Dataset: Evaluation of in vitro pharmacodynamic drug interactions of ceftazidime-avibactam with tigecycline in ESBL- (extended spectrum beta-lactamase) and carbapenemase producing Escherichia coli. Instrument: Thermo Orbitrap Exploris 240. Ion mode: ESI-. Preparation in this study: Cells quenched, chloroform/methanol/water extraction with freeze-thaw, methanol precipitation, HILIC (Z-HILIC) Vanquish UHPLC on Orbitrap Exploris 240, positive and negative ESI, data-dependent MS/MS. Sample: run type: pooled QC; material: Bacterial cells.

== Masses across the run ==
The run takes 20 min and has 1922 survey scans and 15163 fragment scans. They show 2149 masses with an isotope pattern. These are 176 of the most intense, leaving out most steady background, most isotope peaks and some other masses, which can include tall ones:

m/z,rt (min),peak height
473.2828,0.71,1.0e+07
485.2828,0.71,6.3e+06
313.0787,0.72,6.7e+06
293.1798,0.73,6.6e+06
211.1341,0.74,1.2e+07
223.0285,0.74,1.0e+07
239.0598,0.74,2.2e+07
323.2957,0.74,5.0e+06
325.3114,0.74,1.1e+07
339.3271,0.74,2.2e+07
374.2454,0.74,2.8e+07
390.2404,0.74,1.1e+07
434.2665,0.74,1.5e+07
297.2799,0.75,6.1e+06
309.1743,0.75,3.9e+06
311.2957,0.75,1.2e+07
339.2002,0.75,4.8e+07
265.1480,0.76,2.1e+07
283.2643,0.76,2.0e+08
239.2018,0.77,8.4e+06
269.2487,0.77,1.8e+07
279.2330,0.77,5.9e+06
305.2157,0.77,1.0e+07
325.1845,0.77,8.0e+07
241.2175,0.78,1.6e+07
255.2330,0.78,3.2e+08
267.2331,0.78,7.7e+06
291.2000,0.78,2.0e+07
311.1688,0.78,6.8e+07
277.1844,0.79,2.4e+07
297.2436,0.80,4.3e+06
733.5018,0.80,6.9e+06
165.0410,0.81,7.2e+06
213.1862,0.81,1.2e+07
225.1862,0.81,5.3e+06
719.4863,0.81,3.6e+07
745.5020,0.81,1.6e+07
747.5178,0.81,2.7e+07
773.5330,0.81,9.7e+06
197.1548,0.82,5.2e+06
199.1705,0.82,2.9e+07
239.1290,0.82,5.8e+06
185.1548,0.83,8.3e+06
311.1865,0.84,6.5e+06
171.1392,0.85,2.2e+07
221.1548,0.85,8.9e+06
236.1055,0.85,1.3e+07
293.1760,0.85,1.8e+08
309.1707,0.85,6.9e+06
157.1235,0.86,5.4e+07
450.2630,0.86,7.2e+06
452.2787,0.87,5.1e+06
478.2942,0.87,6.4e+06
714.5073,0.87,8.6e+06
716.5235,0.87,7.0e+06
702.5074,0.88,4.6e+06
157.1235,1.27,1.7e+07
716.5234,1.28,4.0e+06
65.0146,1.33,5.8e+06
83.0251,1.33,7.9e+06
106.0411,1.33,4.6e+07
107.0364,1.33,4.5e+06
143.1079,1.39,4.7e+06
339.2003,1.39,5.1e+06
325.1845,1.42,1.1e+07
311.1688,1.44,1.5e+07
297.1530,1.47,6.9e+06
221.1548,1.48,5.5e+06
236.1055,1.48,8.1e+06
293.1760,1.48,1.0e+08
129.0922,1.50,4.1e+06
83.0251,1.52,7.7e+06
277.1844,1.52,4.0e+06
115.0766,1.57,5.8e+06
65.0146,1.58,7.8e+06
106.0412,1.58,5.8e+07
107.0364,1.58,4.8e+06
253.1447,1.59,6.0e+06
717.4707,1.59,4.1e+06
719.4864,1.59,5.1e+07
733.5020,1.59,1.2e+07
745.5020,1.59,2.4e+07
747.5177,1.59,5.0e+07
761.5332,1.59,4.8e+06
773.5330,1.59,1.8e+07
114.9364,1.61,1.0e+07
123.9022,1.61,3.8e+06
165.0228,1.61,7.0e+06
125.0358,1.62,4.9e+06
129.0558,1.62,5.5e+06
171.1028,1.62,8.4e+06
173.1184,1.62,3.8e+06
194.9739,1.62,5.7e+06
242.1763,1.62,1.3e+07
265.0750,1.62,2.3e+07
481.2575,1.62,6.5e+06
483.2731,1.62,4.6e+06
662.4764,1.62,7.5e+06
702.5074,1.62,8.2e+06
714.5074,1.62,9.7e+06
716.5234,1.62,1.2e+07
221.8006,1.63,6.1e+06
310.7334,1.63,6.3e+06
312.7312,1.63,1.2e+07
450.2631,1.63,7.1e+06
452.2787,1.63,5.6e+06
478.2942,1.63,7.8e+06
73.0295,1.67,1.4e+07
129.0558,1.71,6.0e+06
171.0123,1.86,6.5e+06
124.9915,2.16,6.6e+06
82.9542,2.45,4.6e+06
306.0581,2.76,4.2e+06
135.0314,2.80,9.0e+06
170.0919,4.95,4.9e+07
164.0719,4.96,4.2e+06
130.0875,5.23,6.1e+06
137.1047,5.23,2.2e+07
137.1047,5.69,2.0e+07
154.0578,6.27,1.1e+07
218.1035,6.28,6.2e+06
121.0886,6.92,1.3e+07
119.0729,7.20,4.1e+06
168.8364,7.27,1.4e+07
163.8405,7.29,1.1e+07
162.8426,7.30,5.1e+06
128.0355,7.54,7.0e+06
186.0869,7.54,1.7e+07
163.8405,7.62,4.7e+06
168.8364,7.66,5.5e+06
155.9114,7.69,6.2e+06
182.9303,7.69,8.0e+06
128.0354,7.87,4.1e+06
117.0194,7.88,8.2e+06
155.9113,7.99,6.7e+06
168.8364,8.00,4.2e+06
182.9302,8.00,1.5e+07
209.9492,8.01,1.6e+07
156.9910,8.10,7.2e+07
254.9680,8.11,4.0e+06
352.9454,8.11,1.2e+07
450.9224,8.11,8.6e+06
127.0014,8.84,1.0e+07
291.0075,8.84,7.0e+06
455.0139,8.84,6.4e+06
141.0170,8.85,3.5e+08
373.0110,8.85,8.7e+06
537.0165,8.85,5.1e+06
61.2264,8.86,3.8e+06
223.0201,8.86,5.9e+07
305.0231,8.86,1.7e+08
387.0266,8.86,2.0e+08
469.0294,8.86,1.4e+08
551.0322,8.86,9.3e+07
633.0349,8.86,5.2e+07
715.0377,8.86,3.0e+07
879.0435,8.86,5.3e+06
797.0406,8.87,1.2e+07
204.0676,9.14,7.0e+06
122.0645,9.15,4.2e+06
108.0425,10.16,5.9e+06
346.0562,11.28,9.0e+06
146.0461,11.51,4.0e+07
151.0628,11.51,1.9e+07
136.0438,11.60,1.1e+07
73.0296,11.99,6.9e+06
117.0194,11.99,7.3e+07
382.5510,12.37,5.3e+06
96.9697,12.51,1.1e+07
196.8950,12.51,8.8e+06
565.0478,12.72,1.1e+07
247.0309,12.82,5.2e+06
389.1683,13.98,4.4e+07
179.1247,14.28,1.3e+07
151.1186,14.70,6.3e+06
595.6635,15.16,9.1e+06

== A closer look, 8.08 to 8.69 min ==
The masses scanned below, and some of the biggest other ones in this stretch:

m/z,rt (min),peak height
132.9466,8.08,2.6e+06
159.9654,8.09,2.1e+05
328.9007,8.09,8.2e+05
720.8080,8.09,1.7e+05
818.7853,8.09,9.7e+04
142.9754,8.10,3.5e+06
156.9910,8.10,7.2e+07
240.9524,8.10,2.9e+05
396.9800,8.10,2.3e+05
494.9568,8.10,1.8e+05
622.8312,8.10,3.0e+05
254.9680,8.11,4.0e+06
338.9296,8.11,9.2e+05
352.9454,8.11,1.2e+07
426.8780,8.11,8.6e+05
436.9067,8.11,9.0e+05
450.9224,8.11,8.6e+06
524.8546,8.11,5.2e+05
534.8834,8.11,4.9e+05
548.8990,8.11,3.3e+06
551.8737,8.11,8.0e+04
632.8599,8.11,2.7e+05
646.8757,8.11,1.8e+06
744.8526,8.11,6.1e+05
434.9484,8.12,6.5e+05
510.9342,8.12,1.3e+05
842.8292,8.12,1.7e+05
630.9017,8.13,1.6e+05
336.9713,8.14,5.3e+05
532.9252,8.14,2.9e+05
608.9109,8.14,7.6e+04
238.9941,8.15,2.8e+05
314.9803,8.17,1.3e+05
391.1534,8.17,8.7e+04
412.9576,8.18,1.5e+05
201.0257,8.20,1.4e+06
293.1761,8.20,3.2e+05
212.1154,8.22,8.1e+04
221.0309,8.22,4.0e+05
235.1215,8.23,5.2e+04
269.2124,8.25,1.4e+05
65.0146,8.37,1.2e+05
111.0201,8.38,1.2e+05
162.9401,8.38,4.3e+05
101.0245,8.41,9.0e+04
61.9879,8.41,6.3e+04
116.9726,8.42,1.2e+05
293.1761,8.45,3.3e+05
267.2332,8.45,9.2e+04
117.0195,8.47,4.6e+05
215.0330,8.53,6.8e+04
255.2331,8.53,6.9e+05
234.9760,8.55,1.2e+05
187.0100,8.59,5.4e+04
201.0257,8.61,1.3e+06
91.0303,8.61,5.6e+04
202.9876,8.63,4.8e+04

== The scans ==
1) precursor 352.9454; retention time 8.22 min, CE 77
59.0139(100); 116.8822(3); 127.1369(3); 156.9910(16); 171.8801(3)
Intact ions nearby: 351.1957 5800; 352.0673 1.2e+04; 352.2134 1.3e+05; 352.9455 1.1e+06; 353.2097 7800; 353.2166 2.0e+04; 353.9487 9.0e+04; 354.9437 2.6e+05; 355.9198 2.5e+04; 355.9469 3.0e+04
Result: Ion formula probably C9H5O13S-. A better scan would help confirm this.

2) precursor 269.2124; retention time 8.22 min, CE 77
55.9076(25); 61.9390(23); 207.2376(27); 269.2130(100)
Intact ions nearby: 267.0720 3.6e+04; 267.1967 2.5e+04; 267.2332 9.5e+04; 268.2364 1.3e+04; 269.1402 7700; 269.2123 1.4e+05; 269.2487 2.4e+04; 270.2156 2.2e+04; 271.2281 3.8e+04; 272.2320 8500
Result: Ion formula probably C16H29O3-.

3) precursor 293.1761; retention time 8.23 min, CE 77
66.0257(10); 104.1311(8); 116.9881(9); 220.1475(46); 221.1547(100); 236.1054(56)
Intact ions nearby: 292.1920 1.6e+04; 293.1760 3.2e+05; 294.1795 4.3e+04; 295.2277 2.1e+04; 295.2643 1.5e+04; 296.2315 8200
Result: Formula candidates: C17H25O4-, score 0.90. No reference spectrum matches.

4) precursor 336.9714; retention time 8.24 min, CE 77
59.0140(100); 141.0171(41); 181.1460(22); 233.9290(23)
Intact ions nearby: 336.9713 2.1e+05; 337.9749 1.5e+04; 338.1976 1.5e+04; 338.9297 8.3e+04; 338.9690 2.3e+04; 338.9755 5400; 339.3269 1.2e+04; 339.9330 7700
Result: Reads as salt cluster ion (C6H12O10PNaK-). Estimated probability 0.82.

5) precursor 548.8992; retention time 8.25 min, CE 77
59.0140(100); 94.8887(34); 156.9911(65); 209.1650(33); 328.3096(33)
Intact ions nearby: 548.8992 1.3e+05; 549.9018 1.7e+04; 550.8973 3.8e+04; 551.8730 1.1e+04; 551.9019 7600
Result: Reads as salt cluster ion (C6H8O14F6P2Na3-). A better scan would help confirm this. Estimated probability 0.85.

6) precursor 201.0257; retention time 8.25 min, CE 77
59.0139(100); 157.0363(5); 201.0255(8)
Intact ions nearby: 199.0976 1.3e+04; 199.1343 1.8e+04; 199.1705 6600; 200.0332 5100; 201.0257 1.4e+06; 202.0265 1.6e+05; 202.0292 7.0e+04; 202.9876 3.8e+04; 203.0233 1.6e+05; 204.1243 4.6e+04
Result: Formula candidates: C5H13O4S2-, score 0.20. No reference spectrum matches.

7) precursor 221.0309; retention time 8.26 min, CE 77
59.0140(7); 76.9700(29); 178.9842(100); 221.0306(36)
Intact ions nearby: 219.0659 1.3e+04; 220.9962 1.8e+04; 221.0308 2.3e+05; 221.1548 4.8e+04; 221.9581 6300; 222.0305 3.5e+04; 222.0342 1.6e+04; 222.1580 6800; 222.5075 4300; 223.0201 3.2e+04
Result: Likely inorganic or metal-containing ion. Estimated probability 0.80.

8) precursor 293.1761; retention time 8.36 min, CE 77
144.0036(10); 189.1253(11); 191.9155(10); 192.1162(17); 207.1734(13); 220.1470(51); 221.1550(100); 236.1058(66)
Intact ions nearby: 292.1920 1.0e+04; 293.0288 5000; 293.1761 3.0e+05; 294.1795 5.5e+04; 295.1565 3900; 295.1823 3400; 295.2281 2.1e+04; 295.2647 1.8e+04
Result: The ion is best explained as C17H25O4-.
Peak assignments:
192.1162 = C12H16O2-•
220.1470 = C14H20O2-•
221.1550 = C14H21O2- (loss of C3H4O2)
236.1058 = C13H16O4-•

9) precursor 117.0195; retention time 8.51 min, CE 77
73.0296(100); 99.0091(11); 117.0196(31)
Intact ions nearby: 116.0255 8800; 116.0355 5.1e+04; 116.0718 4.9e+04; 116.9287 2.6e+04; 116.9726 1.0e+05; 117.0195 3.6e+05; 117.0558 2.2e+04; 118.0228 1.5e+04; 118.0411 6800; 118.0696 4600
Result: Tentatively Succinic acid, O=C(O)CCC(=O)O (C4H6O4, [M-H]-). Estimated probability 0.50.
Peak assignments:
73.0296 = C3H5O2- (loss of CO2)
99.0091 = C4H3O3- (loss of H2O)
117.0196 = precursor
Structure candidates for C4H6O4 [M-H]-, most likely first:
Succinic acid, O=C(O)CCC(=O)O 50%
not listed 50%

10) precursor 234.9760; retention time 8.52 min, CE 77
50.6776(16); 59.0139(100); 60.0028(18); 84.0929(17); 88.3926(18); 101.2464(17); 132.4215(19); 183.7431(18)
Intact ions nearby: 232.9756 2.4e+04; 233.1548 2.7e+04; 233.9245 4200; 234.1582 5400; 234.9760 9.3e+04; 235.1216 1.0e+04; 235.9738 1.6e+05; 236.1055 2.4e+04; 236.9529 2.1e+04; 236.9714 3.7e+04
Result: Likely inorganic or metal-containing ion. A better scan would help confirm this. Estimated probability 0.78.

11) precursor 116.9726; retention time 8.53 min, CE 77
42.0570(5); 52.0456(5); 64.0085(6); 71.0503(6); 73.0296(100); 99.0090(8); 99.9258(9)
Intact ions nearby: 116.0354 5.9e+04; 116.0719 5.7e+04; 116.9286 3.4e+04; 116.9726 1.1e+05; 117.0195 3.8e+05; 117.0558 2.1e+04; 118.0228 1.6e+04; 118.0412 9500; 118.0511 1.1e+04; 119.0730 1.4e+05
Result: No confident formula. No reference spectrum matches. The spectrum may be mixed.

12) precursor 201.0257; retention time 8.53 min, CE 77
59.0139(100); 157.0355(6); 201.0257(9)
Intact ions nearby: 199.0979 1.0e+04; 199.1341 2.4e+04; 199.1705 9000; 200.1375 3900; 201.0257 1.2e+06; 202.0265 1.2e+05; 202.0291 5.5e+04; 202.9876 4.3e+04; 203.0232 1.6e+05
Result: Formula candidates: C5H13O4S2-, score 0.19. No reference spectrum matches.

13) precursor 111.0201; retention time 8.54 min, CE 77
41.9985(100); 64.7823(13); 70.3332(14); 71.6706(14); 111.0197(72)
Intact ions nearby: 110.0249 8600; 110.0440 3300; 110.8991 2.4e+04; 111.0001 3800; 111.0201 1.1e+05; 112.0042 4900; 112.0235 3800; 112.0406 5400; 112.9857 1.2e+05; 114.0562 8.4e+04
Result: Composition C4H3N2O2-; not identified further. A better scan would help confirm this. Estimated probability 0.98.
Peak assignments:
41.9985 = CNO- (loss of C3H3NO)
111.0197 = precursor

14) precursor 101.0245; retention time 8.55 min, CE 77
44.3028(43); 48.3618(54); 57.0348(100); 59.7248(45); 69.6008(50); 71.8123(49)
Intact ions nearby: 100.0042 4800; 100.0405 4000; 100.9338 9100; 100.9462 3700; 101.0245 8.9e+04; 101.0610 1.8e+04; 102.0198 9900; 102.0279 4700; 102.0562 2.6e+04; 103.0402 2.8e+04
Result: Composition C4H5O3-; not identified further. A better scan would help confirm this. Some main peaks are unassigned, so the spectrum may be mixed.

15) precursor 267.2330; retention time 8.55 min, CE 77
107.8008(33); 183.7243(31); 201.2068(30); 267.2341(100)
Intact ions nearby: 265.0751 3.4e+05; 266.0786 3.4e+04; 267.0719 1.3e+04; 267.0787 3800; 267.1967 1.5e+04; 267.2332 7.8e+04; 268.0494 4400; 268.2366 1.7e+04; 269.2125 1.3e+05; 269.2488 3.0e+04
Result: Ion formula probably C17H31O2-. A better scan would help confirm this.

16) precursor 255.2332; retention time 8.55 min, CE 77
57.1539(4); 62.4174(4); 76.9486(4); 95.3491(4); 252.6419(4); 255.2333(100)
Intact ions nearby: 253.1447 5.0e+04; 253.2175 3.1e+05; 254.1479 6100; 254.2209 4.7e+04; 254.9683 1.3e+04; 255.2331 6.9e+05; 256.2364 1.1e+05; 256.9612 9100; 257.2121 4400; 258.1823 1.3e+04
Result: Ion formula probably C16H31O2-. A better scan would help confirm this.

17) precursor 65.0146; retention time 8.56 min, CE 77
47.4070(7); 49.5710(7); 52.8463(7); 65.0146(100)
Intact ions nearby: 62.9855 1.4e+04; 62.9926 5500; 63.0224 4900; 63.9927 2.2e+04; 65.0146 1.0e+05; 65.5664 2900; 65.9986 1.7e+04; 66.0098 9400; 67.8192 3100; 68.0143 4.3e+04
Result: Composition C3HN2-; not identified further. A better scan would help confirm this.

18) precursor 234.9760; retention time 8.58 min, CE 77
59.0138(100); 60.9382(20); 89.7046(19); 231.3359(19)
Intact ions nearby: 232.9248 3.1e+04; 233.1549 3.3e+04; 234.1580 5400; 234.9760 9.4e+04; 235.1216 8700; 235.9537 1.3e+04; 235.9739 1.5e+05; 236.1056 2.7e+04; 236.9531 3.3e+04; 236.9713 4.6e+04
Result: Likely inorganic or metal-containing ion. A better scan would help confirm this. Estimated probability 0.78.

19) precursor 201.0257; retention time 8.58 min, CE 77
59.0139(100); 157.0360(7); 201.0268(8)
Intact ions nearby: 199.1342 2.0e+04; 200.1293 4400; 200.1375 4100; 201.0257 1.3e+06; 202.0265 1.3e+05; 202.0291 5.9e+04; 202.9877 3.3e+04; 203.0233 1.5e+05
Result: Formula candidates: C5H13O4S2-, score 0.21. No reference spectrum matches.

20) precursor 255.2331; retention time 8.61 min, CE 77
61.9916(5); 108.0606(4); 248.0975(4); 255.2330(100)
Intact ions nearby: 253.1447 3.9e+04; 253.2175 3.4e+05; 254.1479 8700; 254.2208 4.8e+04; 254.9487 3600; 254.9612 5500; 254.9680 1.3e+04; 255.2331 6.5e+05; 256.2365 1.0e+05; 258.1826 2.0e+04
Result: Composition C16H31O2-; not identified further.

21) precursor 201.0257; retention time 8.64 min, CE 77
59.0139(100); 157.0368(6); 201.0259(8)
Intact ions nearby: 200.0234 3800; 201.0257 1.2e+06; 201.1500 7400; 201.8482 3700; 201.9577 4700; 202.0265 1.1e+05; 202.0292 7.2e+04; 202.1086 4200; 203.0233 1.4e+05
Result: Formula candidates: C5H13O4S2-, score 0.23. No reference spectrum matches.

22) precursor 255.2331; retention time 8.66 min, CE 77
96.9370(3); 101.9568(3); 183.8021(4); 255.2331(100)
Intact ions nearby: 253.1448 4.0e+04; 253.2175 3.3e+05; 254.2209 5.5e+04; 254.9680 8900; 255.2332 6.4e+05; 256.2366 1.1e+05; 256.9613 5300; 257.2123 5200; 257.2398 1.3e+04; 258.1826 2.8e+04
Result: Composition C16H31O2-; not identified further.

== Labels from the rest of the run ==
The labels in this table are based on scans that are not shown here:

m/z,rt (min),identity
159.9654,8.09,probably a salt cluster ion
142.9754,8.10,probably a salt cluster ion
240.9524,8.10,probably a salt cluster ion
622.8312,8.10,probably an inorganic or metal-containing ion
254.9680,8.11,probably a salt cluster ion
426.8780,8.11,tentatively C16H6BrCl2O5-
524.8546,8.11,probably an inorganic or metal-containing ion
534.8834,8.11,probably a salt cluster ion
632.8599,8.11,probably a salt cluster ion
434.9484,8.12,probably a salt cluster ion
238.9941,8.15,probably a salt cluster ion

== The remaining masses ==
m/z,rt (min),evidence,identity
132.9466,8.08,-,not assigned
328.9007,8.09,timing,probably [M+Cl]- of the molecule that gives 352.9454 (tentatively C7H2O11S)
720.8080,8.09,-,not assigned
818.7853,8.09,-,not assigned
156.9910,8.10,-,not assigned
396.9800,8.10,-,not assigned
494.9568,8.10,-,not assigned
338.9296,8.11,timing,probably [M+HCOO]- of the molecule that gives 352.9454 (tentatively C7H2O11S)
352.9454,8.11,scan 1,"tentatively C9H5O13S-, which with 338.9296 and 328.9007 fits [M+CH3COO]- of C7H2O11S"
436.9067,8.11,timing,probably [M+HCOO]- of the molecule that gives 426.8780 (tentatively C16H6BrClO5)
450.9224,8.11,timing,probably [M+CH3COO]- of the molecule that gives 426.8780 (tentatively C16H6BrClO5)
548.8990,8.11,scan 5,probably a salt cluster ion
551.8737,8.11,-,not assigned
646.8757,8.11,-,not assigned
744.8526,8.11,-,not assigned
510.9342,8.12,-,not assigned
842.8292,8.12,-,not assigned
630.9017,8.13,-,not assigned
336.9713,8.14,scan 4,probably a salt cluster ion
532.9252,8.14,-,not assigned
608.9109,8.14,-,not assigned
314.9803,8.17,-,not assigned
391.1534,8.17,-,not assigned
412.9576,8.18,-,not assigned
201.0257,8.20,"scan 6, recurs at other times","not assigned (perhaps background, or a peak's tail)"
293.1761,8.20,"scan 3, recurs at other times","not assigned (perhaps background, or a peak's tail)"
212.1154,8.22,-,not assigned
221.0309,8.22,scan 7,probably an inorganic or metal-containing ion
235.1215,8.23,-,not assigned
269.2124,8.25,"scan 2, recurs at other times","tentatively C16H29O3- (perhaps background, or a peak's tail)"
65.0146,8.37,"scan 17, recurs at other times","probably C3HN2- (perhaps background, or a peak's tail)"
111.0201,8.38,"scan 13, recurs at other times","probably C4H3N2O2- (perhaps background, or a peak's tail)"
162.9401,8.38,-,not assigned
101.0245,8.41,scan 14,probably C4H5O3- (the spectrum may be mixed)
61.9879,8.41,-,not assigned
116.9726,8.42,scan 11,not assigned
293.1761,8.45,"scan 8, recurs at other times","C17H25O4- (perhaps background, or a peak's tail)"
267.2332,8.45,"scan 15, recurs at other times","tentatively C17H31O2- (perhaps background, or a peak's tail)"
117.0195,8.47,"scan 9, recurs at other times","tentatively Succinic acid, C4H6O4 [M-H]- (perhaps background, or a peak's tail)"
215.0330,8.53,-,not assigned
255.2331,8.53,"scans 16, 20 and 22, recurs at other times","tentatively C16H31O2- (perhaps background, or a peak's tail)"
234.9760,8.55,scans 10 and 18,probably an inorganic or metal-containing ion
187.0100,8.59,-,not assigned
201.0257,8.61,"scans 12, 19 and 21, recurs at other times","not assigned (perhaps background, or a peak's tail)"
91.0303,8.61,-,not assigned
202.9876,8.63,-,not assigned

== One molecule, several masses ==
- At 8.11 min, 3 masses probably come from one molecule, C7H2O11S: 352.9454 [M+CH3COO]-, 338.9296 [M+HCOO]- and 328.9007 [M+Cl]-.
- At 8.11 min, 3 masses probably come from one molecule, C16H6BrClO5: 426.8780 [M+Cl]-, 436.9067 [M+HCOO]- and 450.9224 [M+CH3COO]-.